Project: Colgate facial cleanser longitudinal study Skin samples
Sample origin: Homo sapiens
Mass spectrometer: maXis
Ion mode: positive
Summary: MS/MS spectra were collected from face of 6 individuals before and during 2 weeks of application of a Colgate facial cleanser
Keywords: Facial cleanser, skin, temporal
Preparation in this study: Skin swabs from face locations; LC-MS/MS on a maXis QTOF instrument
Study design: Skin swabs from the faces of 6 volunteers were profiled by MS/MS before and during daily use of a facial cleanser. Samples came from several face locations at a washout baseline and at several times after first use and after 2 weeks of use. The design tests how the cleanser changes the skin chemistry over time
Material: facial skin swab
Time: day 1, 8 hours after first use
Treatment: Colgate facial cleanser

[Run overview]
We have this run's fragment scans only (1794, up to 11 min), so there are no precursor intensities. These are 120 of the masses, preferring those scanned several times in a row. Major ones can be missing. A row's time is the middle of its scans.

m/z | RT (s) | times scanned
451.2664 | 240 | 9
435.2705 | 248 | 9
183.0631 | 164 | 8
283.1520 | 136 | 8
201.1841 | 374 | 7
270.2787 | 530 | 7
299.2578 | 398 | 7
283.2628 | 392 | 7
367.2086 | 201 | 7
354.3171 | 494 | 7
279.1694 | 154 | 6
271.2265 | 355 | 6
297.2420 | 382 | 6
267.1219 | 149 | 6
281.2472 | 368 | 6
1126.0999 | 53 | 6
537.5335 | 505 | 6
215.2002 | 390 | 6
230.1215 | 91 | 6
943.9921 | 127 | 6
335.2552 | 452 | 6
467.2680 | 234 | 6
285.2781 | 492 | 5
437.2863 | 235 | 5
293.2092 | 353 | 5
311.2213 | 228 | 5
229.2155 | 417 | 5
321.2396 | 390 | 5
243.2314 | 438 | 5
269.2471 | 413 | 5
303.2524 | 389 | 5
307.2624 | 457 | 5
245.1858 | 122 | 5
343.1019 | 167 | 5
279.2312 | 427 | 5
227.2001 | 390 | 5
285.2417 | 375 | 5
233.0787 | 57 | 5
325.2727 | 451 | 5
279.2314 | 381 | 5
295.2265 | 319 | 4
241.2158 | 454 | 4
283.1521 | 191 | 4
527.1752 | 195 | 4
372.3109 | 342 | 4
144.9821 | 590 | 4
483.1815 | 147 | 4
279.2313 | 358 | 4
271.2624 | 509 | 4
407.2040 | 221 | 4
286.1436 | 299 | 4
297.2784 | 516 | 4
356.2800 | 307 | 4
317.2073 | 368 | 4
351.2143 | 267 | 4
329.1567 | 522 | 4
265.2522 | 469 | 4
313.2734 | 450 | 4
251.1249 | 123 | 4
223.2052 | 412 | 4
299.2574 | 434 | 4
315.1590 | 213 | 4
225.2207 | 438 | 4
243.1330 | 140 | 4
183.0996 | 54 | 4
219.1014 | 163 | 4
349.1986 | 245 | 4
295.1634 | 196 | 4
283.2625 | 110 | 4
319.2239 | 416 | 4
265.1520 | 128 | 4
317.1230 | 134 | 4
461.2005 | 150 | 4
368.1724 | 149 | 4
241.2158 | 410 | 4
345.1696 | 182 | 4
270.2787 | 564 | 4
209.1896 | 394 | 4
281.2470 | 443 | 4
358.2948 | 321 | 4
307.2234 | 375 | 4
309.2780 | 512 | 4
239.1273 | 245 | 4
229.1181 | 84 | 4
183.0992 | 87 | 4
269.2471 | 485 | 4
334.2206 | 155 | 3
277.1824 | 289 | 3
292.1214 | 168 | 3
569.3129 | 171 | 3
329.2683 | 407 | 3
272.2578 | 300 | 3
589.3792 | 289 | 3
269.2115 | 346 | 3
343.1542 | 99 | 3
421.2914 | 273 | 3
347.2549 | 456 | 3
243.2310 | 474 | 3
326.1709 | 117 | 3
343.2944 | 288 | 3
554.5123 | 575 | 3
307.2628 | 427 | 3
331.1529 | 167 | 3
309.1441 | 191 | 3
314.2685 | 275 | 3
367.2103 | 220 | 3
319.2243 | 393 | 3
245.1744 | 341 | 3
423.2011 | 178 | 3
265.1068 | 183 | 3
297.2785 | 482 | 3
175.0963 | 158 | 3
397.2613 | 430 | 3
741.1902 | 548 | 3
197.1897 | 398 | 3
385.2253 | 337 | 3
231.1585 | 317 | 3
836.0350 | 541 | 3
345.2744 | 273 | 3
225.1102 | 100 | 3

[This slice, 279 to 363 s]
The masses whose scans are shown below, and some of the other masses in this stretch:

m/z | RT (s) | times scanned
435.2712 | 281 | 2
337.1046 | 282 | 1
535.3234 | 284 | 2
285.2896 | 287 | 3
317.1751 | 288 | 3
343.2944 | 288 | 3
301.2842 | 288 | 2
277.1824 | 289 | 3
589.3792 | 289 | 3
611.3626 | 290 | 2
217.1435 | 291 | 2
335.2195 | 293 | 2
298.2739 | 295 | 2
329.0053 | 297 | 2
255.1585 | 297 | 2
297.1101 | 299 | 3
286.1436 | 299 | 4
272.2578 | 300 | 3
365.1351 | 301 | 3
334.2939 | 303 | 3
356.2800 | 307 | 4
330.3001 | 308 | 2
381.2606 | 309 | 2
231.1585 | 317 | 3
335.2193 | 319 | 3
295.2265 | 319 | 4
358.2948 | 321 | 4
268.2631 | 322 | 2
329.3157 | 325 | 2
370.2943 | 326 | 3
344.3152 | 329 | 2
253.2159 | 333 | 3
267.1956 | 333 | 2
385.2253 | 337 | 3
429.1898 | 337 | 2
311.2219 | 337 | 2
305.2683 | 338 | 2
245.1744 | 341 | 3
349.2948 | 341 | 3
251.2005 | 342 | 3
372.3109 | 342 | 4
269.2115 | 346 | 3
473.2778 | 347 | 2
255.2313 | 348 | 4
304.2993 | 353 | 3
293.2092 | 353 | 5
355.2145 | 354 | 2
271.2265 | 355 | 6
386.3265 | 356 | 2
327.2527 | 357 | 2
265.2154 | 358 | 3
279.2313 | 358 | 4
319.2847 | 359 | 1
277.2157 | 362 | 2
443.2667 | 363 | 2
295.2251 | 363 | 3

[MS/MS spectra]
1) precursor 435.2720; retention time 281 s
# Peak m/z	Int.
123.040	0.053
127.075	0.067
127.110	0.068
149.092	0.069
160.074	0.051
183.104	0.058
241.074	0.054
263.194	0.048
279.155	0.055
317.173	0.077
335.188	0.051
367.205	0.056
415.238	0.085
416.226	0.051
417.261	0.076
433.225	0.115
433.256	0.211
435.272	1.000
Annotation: Tentative composition C25H39O6+. This scan alone may not settle the call.

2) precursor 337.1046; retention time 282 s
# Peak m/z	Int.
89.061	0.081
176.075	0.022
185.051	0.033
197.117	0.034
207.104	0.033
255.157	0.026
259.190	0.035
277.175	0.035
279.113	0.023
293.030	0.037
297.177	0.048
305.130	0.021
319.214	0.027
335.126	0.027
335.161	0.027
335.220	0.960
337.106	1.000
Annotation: Tentative composition C18H18NaO5+. Another ion of the same compound would help confirm this.

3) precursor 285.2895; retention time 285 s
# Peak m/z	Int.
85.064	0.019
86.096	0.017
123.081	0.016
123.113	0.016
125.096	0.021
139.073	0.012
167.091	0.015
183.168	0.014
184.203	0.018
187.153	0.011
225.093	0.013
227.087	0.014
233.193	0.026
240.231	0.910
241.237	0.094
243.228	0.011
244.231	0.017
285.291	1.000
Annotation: C17H37N2O+; most likely C17H36N2O as [M+H]+. No structure assigned. This scan alone may not settle the call.
Structure candidates for C17H36N2O [M+H]+, most likely first: N-[3-(Dimethylamino)propyl]dodecanamide, CCCCCCCCCCCC(=O)NCCCN(C)C: 0.09; N-[2-(dimethylamino)ethyl]tridecanamide, CCCCCCCCCCCCC(=O)NCCN(C)C: 0.04; N-[3-(ethylamino)propyl]dodecanamide, CCCCCCCCCCCC(=O)NCCCNCC: 0.03; other: 0.84
Annotated peaks: 285.291 C17H37N2O+ (precursor); 240.231 C15H30NO+

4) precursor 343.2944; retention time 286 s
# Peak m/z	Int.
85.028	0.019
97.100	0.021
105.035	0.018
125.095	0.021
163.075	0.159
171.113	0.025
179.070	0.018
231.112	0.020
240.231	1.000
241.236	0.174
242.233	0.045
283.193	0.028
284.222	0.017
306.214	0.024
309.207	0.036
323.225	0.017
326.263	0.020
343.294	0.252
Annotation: Composition C19H39N2O3+; not identified further. Likely class: Carboxylic acids and derivatives.
Annotated peaks: 343.294 C19H39N2O3+ (precursor); 240.231 C15H30NO+; 163.075 C10H11O2+

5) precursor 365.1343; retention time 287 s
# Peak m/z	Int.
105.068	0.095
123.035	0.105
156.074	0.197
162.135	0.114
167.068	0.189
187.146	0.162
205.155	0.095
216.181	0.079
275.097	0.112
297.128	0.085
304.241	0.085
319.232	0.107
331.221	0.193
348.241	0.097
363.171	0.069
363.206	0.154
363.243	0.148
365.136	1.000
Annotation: Tentative composition C20H22NaO5+. Another ion of the same compound would help confirm this.

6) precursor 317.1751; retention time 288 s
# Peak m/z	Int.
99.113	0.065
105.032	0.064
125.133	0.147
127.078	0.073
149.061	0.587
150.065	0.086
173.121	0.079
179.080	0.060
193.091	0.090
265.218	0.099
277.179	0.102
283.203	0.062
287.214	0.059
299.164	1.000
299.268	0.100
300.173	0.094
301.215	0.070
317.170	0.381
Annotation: Tentative composition C19H25O4+.
Annotated peaks: 299.164 C19H23O3+; 125.133 C9H17+; 105.032 C7H5O+

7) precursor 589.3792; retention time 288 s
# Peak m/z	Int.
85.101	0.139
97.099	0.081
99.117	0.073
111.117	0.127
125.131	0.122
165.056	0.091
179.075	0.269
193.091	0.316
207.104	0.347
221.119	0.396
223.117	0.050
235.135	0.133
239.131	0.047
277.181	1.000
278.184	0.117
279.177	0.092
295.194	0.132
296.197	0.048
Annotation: Composition C28H61O8S2+; not identified further.
Annotated peaks: 295.194 C14H31O4S+; 279.177 C17H27OS+; 239.131 C10H23O4S+; 235.135 C11H23O3S+; 221.119 C10H21O3S+; 207.104 C9H19O3S+; 165.056 C9H9O3+; 125.131 C9H17+; 111.117 C8H15+; 99.117 C7H15+; 85.101 C6H13+

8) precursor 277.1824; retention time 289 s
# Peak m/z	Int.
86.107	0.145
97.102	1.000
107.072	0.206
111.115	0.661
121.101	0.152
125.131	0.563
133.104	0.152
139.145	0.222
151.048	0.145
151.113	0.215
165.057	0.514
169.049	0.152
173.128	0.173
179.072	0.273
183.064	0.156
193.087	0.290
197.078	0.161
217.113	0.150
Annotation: Tentative composition C14H29O3S+.

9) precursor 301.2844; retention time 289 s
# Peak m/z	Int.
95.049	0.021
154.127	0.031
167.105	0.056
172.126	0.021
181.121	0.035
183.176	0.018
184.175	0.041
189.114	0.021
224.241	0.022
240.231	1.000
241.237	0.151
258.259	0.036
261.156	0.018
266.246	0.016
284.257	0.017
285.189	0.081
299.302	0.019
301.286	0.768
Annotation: C17H37N2O2+; most likely C17H36N2O2 as [M+H]+. No structure assigned. This scan alone may not settle the call.
Structure candidates for C17H36N2O2 [M+H]+, most likely first: lauramidopropyl dimethylamine oxide, CCCCCCCCCCCC(=O)NCCC[N+](C)(C)[O-]: 0.40; other: 0.60
Annotated peaks: 301.286 C17H37N2O2+ (precursor); 240.231 C15H30NO+

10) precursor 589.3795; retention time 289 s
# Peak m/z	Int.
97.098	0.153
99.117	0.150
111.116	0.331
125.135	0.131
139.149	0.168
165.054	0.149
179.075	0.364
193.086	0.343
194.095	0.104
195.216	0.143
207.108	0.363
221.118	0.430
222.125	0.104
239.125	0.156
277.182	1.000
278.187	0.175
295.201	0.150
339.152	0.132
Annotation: Composition C28H61O8S2+; not identified further.
Annotated peaks: 277.182 C14H29O3S+; 221.118 C13H17O3+; 193.086 C11H13O3+; 179.075 C7H15O3S+; 165.054 C9H9O3+; 139.149 C10H19+; 111.116 C8H15+; 99.117 C7H15+

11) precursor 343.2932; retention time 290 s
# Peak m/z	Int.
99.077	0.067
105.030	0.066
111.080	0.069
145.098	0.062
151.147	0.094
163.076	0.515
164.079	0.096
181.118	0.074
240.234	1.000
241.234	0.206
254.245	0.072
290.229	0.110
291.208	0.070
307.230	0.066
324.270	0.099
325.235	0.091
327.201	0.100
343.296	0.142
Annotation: Composition C19H39N2O3+; not identified further. This scan alone may not settle the call.

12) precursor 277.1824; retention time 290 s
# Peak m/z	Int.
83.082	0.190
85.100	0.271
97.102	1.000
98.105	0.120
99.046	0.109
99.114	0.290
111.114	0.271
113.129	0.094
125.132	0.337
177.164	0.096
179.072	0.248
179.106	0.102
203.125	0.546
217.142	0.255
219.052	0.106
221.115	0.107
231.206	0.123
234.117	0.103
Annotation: Tentative composition C14H29O3S+. Much of the strong signal is not assigned to this ion.

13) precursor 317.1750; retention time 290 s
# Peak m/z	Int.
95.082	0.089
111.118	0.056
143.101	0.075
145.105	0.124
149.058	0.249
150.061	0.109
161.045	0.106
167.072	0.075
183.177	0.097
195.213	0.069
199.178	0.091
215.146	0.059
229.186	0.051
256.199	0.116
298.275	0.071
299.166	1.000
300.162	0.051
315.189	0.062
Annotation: Tentative composition C19H25O4+. This scan alone may not settle the call.
Annotated peaks: 299.166 C19H23O3+; 111.118 C8H15+

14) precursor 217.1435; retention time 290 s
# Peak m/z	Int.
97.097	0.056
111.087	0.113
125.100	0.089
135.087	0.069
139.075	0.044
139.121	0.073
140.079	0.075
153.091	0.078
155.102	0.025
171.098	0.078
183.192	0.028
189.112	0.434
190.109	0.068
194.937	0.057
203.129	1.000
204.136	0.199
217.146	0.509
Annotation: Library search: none. Candidate ion formulas, none certain: C12H17N4+ 0.21. Neutral losses: C2H4 to 189.112.

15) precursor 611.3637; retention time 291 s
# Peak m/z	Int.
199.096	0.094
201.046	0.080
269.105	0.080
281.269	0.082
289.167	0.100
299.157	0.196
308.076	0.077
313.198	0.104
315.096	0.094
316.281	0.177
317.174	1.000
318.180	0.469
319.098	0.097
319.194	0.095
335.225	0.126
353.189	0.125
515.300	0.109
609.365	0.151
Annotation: Tentative composition C29H55O13+. This scan alone may not settle the call.
Annotated peaks: 317.174 C19H25O4+; 313.198 C17H29O5+; 199.096 C10H15O4+

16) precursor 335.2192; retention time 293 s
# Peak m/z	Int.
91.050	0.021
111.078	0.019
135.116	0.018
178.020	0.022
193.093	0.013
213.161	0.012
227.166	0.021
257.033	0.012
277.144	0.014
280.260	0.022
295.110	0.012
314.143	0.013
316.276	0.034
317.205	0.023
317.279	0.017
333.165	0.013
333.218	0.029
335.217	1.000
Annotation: Tentative composition C18H32NaO4+. This scan alone may not settle the call.

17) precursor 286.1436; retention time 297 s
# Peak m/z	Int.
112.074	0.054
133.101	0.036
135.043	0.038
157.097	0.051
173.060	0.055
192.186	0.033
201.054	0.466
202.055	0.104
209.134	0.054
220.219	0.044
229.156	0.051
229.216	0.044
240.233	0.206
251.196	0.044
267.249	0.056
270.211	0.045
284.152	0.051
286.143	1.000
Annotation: Composition C17H20NO3+; not identified further. Likely class: Benzodioxoles.
Annotated peaks: 286.143 C17H20NO3+ (precursor); 209.134 C16H17+; 201.054 C12H9O3+; 173.060 C11H9O2+; 135.043 C8H7O2+; 133.101 C10H13+

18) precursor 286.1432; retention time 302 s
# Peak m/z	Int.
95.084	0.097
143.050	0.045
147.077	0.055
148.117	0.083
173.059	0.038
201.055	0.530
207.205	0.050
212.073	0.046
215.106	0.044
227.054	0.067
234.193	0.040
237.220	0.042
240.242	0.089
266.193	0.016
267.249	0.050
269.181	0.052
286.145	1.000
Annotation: Composition C17H20NO3+; not identified further. Likely class: Benzodioxoles.
Annotated peaks: 286.145 C17H20NO3+ (precursor); 215.106 C14H15O2+; 201.055 C12H9O3+; 173.059 C11H9O2+; 95.084 C7H11+

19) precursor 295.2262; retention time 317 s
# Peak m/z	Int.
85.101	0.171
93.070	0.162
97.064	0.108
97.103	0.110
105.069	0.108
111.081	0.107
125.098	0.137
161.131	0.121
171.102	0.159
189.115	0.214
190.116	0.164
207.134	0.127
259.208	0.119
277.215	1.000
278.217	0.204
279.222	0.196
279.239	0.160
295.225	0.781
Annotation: Composition C18H31O3+; not identified further.
Annotated peaks: 295.225 C18H31O3+ (precursor); 277.215 C18H29O2+; 171.102 C9H15O3+; 161.131 C12H17+; 111.081 C7H11O+; 105.069 C8H9+; 97.064 C6H9O+; 93.070 C7H9+; 85.101 C6H13+

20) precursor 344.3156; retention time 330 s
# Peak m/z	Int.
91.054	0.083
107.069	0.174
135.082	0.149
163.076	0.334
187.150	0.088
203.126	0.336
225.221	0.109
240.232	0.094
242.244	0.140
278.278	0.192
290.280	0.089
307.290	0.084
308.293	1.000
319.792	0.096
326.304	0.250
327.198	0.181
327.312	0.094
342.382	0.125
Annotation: Composition C20H42NO3+; not identified further.
Annotated peaks: 326.304 C20H40NO2+; 308.293 C20H38NO+; 240.232 C15H30NO+; 225.221 C15H29O+; 107.069 C4H11O3+; 91.054 C7H7+

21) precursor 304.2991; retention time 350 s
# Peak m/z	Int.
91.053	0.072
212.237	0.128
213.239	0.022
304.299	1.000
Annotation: Benzododecinium, CCCCCCCCCCCC[N+](C)(C)Cc1ccccc1 or a close isomer (C21H38N, [M]+). Likely class: Benzene and substituted derivatives.
Annotated peaks: 304.299 C21H38N+ (precursor); 212.237 C14H30N+; 91.053 C7H7+

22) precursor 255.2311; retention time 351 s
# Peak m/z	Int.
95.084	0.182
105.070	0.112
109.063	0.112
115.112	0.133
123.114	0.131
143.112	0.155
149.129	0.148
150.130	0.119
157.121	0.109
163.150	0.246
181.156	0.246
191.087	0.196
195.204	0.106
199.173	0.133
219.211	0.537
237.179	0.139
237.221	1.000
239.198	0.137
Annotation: Composition C16H31O2+; not identified further.
Annotated peaks: 237.221 C16H29O+; 219.211 C16H27+; 115.112 C7H15O+; 109.063 C7H9O+; 105.070 C8H9+; 95.084 C7H11+

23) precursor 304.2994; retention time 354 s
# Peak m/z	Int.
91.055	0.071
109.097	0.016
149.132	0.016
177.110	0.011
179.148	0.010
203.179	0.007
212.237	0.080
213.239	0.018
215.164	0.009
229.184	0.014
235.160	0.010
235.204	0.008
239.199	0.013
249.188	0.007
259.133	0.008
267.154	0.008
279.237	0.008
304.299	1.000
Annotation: Composition C21H38N+; not identified further. Likely class: Benzene and substituted derivatives.
Annotated peaks: 304.299 C21H38N+ (precursor); 212.237 C14H30N+; 203.179 C15H23+; 149.132 C11H17+; 91.055 C7H7+

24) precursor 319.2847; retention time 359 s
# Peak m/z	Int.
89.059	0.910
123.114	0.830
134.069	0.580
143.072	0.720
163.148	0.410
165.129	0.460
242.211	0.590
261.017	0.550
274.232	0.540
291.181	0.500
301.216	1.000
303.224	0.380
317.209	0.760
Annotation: Tentative composition C18H39O4+. This scan alone may not settle the call. Much of the strong signal is not assigned to this ion.

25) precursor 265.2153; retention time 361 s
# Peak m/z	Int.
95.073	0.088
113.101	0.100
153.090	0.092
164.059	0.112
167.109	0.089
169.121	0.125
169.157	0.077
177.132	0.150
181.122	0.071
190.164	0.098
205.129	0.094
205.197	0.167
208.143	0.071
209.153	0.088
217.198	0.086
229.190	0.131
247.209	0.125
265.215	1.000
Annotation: Tentative composition C17H29O2+.

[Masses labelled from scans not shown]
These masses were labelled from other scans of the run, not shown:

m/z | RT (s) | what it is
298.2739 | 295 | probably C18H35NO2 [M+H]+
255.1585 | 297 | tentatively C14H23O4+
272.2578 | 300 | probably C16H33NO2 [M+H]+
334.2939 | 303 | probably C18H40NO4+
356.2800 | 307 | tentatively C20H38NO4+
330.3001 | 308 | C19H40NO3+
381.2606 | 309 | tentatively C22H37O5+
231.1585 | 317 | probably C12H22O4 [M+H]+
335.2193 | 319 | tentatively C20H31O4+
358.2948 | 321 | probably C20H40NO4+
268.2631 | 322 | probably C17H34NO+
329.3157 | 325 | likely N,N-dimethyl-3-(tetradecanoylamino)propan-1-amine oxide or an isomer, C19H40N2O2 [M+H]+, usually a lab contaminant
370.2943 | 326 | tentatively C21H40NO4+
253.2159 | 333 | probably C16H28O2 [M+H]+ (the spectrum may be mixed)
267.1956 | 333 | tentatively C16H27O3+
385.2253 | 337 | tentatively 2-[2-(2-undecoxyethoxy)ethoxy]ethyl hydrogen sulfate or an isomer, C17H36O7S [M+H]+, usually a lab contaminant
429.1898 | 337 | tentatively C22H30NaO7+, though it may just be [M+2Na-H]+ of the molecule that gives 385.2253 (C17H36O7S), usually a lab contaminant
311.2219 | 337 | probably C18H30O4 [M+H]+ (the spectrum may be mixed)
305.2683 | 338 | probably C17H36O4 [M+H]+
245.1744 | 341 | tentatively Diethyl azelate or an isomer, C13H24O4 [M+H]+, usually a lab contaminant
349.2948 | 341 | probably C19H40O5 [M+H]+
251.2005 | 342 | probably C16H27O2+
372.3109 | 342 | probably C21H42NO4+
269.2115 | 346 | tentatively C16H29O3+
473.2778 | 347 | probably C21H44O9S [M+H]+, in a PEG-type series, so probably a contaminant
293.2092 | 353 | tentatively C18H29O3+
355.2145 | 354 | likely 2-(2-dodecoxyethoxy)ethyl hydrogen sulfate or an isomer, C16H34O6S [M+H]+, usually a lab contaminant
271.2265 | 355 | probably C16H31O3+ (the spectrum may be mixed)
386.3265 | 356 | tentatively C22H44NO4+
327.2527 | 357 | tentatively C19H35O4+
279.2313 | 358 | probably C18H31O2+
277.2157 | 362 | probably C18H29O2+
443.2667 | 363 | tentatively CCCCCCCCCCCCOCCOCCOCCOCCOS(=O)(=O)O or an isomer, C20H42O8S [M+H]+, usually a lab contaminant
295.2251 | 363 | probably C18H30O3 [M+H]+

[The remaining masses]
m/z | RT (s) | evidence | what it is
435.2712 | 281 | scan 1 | tentatively C25H39O6+
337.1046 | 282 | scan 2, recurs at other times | tentatively C18H18NaO5+ (perhaps background, or a peak's tail)
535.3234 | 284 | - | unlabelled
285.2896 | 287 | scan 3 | probably C17H36N2O [M+H]+
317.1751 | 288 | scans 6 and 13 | tentatively C19H25O4+
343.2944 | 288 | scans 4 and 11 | C19H39N2O3+
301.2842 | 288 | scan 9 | probably C17H36N2O2 [M+H]+
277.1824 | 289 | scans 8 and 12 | tentatively C14H29O3S+
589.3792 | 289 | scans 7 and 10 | C28H61O8S2+
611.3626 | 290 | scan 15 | tentatively C29H55O13+
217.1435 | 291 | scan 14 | unlabelled
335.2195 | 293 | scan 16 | tentatively C18H32NaO4+
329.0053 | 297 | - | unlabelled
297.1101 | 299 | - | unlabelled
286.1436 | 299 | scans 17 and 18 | C17H20NO3+
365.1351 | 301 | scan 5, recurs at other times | tentatively C20H22NaO5+ (perhaps background, or a peak's tail)
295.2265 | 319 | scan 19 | C18H31O3+
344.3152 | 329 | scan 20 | C20H42NO3+
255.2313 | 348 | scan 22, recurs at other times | C16H31O2+ (perhaps background, or a peak's tail)
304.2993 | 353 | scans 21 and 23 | Benzododecinium or an isomer, C21H38N [M]+, usually a lab contaminant
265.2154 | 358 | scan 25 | tentatively C17H29O2+
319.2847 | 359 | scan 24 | tentatively C18H39O4+ (the spectrum may be mixed)